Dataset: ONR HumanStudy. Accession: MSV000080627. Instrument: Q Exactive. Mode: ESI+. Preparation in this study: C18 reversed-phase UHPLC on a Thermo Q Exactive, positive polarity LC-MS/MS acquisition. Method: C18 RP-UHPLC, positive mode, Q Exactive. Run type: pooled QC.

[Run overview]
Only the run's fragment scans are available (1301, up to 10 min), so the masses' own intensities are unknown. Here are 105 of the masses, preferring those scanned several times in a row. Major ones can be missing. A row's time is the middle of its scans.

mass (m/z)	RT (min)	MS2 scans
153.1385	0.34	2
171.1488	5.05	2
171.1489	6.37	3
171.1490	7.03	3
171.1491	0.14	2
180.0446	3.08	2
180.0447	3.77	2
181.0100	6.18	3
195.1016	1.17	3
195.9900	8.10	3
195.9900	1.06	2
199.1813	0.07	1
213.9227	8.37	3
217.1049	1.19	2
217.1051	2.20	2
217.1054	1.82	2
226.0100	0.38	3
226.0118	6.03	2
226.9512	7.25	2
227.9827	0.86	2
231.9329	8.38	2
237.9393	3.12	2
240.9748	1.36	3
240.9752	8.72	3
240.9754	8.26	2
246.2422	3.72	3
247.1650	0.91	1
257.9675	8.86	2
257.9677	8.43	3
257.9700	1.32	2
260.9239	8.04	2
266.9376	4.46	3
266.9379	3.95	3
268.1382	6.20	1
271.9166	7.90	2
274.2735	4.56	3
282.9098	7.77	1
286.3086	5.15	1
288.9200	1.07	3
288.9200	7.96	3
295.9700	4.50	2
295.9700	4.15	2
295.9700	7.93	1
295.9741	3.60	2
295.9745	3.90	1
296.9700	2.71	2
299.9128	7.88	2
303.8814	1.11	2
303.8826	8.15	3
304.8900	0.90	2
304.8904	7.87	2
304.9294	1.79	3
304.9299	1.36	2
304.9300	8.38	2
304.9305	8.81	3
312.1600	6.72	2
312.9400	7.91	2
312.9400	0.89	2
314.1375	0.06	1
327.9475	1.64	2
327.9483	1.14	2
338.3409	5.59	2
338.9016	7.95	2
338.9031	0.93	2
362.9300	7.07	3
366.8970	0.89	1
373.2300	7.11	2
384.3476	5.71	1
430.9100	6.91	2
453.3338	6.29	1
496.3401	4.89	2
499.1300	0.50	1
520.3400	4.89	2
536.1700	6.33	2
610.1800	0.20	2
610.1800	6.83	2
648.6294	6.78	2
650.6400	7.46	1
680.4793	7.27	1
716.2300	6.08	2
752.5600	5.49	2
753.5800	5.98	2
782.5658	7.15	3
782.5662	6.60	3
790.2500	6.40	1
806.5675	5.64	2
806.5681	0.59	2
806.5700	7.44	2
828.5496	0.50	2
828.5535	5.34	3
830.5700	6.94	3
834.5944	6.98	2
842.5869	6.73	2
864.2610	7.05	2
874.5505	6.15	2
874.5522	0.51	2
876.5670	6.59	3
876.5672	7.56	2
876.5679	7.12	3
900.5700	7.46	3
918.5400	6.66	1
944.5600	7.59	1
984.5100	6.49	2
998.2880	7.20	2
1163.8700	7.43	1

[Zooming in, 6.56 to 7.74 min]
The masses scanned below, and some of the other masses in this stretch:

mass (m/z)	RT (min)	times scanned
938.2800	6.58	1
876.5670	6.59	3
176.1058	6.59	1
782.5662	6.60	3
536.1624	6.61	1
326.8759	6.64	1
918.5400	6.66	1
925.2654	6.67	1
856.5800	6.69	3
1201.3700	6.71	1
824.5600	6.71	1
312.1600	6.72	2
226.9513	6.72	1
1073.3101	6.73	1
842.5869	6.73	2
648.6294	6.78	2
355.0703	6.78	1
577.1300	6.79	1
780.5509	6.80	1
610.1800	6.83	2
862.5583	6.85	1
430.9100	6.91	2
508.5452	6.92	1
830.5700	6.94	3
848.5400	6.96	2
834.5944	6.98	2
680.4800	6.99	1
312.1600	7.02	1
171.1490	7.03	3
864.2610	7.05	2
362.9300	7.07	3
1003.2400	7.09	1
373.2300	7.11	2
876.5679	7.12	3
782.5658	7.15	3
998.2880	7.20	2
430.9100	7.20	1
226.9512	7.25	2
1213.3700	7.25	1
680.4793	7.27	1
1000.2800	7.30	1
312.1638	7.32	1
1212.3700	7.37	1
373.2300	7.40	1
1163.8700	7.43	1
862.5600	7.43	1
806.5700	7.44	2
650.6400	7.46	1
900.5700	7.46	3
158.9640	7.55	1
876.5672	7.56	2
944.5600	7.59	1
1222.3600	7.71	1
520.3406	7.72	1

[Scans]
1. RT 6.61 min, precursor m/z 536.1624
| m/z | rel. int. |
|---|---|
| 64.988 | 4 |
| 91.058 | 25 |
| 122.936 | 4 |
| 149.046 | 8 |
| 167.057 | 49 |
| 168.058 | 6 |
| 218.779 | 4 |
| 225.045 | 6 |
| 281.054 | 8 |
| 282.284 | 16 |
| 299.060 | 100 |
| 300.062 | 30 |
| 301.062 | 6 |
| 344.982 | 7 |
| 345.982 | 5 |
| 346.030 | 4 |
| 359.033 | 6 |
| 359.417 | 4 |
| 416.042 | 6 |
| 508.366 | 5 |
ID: Likely siloxane background ion. Confidence 0.95.

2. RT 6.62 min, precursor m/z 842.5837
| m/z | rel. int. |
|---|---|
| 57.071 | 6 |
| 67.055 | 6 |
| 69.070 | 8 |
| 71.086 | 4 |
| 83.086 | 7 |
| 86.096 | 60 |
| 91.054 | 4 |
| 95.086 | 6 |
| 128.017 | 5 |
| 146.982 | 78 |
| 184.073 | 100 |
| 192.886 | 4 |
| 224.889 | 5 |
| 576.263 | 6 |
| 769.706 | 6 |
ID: A weak lead: PC 38:4;O2, C46H84NO10P, [M+H]+. Confidence 0.56.
Peak formulas, by exact mass: m/z 57.071 C4H9+ | m/z 67.055 C5H7+ | m/z 69.070 C5H9+ | m/z 83.086 C6H11+ | m/z 86.096 C5H12N+ | m/z 95.086 C7H11+ | m/z 184.073 C5H15NO4P+

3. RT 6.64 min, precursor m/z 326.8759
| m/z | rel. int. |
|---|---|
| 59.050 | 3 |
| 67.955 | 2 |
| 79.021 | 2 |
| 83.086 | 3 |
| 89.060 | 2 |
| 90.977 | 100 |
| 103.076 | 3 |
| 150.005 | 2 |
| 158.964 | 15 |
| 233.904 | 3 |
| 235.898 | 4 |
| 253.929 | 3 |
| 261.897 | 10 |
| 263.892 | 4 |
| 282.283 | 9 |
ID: Likely inorganic or metal-containing ion. Confidence 0.80.

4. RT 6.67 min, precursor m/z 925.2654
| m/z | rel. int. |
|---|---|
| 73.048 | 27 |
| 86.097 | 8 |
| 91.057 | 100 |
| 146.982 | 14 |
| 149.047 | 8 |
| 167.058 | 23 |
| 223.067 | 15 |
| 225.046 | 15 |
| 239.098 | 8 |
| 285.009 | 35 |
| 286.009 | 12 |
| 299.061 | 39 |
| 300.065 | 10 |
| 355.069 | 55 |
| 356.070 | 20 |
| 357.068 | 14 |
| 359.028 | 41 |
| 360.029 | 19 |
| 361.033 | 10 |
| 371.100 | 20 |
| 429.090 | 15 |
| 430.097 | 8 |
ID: Likely siloxane background ion. Confidence 0.95.

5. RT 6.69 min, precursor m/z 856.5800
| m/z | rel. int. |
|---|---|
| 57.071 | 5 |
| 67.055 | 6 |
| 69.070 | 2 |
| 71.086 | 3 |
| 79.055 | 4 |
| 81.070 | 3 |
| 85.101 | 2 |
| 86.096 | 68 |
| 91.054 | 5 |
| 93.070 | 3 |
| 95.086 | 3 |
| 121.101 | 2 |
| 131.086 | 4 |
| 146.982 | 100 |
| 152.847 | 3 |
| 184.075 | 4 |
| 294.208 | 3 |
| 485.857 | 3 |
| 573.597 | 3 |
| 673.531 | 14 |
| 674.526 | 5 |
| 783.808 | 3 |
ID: Probably PC 40:6, C48H84NO8P, as [M+Na]+. Confidence 0.90.
Peak formulas, by exact mass: m/z 57.071 C4H9+ | m/z 67.055 C5H7+ | m/z 79.055 C6H7+ | m/z 86.096 C5H12N+ | m/z 91.054 C7H7+ | m/z 131.086 C10H11+ | m/z 146.982 C2H5NaO4P+

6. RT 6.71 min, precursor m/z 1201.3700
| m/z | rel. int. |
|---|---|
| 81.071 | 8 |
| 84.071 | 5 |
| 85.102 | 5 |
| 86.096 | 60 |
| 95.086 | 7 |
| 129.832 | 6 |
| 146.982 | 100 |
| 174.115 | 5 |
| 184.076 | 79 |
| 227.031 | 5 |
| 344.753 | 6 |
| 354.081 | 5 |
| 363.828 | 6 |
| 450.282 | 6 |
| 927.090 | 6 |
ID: No annotation.

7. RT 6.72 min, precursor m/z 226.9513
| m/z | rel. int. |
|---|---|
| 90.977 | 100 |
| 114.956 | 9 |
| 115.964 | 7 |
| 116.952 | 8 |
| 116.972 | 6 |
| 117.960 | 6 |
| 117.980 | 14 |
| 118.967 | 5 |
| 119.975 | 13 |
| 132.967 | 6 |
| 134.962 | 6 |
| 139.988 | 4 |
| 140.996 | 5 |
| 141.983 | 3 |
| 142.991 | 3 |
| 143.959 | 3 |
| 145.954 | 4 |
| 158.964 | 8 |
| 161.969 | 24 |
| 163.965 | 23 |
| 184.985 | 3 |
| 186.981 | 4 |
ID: Likely salt cluster ion. Confidence 0.80.

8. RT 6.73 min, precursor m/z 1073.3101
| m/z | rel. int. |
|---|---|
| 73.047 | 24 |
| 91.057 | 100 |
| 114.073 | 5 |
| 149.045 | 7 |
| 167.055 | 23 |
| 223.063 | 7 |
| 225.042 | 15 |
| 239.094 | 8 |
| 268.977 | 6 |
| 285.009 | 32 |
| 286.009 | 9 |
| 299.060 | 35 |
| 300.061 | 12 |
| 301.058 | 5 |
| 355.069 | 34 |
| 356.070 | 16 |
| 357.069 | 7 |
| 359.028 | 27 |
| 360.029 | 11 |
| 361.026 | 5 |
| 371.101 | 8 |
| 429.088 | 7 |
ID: Likely siloxane background ion. Confidence 0.95.

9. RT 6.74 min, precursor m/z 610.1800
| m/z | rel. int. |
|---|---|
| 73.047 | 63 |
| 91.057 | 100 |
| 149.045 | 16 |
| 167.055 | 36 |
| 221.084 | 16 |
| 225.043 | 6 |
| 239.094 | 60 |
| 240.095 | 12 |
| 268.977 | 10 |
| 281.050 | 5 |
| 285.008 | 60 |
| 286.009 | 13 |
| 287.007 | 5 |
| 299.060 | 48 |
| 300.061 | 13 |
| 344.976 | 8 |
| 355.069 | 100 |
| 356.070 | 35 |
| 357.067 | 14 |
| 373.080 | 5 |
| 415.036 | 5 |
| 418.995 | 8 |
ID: Likely siloxane background ion. Confidence 0.95.

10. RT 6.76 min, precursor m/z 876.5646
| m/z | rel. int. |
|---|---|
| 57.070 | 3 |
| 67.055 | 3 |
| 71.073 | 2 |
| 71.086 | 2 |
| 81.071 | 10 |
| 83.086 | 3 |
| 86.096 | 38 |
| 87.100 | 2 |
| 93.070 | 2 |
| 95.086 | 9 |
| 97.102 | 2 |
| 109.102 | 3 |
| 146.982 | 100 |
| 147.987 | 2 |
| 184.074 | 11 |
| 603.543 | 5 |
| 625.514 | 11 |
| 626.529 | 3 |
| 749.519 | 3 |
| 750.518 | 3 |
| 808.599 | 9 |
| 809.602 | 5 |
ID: Unknown.

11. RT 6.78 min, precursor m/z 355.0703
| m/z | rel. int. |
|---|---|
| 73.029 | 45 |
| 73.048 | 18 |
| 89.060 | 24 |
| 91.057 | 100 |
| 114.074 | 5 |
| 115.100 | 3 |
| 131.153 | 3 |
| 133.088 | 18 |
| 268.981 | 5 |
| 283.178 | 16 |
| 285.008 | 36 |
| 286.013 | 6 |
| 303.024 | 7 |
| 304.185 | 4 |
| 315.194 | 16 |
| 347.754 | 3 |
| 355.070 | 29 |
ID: Likely siloxane background ion. Confidence 0.61.

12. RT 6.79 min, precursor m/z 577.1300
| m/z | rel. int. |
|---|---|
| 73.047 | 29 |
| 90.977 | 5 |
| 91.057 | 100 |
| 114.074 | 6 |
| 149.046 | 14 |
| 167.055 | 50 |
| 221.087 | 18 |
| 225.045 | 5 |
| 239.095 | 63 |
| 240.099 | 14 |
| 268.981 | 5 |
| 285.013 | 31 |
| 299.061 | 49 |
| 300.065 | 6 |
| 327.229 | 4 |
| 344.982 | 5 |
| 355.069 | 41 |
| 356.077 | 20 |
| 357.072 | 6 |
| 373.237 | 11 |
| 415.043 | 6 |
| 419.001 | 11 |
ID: Likely siloxane background ion. Confidence 0.95.

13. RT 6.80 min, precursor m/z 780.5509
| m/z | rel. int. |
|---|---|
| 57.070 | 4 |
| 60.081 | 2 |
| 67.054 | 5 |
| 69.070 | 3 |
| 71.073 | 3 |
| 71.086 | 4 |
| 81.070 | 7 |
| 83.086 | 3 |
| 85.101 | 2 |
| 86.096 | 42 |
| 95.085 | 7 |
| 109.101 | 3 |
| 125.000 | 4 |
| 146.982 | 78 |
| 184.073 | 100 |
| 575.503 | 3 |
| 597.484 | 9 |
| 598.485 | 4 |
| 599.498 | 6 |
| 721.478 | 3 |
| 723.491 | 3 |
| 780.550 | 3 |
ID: Probably PC 36:5, C44H78NO8P, as [M+H]+. Confidence 0.80.
Peak formulas, by exact mass: m/z 57.070 C4H9+ | m/z 67.054 C5H7+ | m/z 71.086 C5H11+ | m/z 81.070 C6H9+ | m/z 86.096 C5H12N+ | m/z 95.085 C7H11+ | m/z 125.000 C2H6O4P+ | m/z 184.073 C5H15NO4P+ | m/z 780.550 C44H79NO8P+ precursor

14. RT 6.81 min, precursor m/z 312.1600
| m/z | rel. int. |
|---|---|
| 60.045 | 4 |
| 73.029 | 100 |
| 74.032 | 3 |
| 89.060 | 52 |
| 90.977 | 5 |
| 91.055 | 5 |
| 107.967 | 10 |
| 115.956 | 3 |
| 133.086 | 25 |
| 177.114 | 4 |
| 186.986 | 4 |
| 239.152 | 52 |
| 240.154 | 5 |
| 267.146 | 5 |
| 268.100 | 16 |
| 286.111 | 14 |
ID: Unknown.

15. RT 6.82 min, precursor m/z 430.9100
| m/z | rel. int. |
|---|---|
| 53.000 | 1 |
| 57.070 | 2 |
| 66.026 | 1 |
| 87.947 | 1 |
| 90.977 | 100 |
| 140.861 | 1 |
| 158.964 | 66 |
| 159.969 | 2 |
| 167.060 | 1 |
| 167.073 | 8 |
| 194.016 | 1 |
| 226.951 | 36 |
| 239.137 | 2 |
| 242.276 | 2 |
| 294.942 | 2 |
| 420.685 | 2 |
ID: Likely salt cluster ion. Confidence 0.80.

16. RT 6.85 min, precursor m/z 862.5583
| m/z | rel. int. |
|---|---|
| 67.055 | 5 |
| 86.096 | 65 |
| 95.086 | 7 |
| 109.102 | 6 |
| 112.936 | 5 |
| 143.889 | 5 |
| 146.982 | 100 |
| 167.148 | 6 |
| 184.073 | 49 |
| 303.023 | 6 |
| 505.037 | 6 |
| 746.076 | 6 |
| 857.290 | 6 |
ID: Tentative composition C46H82NNaO10P+. Another ion of the same compound would help confirm this. Confidence 0.70.
Peak formulas, by exact mass: m/z 67.055 C5H7+ | m/z 86.096 C5H12N+ | m/z 95.086 C7H11+ | m/z 109.102 C8H13+ | m/z 146.982 C2H5NaO4P+

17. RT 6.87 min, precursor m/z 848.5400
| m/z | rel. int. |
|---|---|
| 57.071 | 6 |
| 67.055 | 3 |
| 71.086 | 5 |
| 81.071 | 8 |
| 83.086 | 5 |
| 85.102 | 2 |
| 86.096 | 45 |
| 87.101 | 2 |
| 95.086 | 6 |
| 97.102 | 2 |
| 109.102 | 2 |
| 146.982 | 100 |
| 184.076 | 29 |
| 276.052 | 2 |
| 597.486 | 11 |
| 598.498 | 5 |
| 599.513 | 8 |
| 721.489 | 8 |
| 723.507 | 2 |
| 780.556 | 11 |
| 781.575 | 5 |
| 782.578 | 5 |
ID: Tentative composition C45H80NNaO10P+. Another ion of the same compound would help confirm this. Confidence 0.72.
Peak formulas, by exact mass: m/z 57.071 C4H9+ | m/z 71.086 C5H11+ | m/z 81.071 C6H9+ | m/z 83.086 C6H11+ | m/z 86.096 C5H12N+ | m/z 95.086 C7H11+ | m/z 146.982 C2H5NaO4P+ | m/z 184.076 C12H10NO+

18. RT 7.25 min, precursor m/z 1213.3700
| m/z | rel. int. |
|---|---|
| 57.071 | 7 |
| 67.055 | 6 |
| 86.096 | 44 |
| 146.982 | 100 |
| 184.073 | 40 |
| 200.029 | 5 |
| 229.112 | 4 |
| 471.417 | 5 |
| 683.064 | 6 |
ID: Not annotated.

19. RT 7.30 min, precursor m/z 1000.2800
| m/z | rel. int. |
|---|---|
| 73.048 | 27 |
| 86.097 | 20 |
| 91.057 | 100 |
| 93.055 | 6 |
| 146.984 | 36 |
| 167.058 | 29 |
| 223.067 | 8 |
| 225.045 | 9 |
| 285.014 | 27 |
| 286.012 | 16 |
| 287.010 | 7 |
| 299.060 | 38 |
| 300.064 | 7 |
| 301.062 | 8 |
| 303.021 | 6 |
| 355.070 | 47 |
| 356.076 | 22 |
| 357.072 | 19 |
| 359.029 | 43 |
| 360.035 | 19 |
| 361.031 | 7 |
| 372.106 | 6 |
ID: Likely siloxane background ion. Confidence 0.95.

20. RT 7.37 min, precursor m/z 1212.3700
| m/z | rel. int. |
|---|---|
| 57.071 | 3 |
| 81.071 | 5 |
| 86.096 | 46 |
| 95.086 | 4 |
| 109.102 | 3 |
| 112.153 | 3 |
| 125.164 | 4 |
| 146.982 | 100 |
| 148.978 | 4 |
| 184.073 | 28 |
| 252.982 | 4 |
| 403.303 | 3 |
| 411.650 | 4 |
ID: No annotation.

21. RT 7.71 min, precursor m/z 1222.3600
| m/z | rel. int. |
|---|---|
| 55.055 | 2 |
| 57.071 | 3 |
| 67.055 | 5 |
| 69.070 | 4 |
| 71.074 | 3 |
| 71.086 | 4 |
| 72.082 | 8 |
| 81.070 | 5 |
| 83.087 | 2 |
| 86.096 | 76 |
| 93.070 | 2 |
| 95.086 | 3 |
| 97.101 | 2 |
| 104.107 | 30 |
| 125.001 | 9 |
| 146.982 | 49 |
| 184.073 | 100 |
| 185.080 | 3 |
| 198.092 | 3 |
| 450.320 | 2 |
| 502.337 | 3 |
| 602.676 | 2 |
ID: No annotation.

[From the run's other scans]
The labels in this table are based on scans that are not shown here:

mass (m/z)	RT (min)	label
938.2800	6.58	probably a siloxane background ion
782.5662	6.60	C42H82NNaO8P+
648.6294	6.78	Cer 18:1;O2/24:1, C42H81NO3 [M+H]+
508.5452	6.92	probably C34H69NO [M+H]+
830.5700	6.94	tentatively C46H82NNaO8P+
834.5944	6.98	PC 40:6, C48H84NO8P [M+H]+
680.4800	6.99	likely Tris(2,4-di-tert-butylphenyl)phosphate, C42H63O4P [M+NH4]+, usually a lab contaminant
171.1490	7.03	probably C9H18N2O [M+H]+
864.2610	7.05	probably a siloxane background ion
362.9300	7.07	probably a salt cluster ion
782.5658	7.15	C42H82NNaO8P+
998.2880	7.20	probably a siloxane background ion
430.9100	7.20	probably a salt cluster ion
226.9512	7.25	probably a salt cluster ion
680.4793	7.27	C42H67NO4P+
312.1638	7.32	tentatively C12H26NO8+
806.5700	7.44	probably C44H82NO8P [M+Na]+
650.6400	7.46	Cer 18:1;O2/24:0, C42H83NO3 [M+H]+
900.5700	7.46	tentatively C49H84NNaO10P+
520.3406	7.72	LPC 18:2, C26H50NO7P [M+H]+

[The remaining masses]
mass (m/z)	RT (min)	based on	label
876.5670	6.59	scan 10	not assigned
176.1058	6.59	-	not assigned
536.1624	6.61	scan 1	probably a siloxane background ion
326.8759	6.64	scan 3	probably an inorganic or metal-containing ion
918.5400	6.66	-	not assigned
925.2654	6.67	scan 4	probably a siloxane background ion
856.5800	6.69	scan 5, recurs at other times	likely PC 40:6, C48H84NO8P [M+Na]+ (perhaps background, or a peak's tail)
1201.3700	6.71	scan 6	not assigned
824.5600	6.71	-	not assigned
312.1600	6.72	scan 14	not assigned
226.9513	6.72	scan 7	probably a salt cluster ion
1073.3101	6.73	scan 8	probably a siloxane background ion
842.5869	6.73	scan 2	tentatively PC 38:4;O2, C46H84NO10P [M+H]+
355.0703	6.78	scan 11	probably a siloxane background ion
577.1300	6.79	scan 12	probably a siloxane background ion
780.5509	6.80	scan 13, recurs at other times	likely PC 36:5, C44H78NO8P [M+H]+ (perhaps background, or a peak's tail)
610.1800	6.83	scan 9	probably a siloxane background ion
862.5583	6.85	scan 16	tentatively C46H82NNaO10P+
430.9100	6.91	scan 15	probably a salt cluster ion
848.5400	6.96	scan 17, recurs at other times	tentatively C45H80NNaO10P+ (perhaps background, or a peak's tail)
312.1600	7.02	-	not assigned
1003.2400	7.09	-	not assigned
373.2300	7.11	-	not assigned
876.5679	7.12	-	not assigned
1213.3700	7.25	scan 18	not assigned
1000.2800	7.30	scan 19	probably a siloxane background ion
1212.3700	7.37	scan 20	not assigned
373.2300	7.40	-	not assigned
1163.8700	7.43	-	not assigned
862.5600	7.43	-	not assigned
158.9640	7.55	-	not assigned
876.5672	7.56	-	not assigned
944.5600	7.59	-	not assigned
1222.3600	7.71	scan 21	not assigned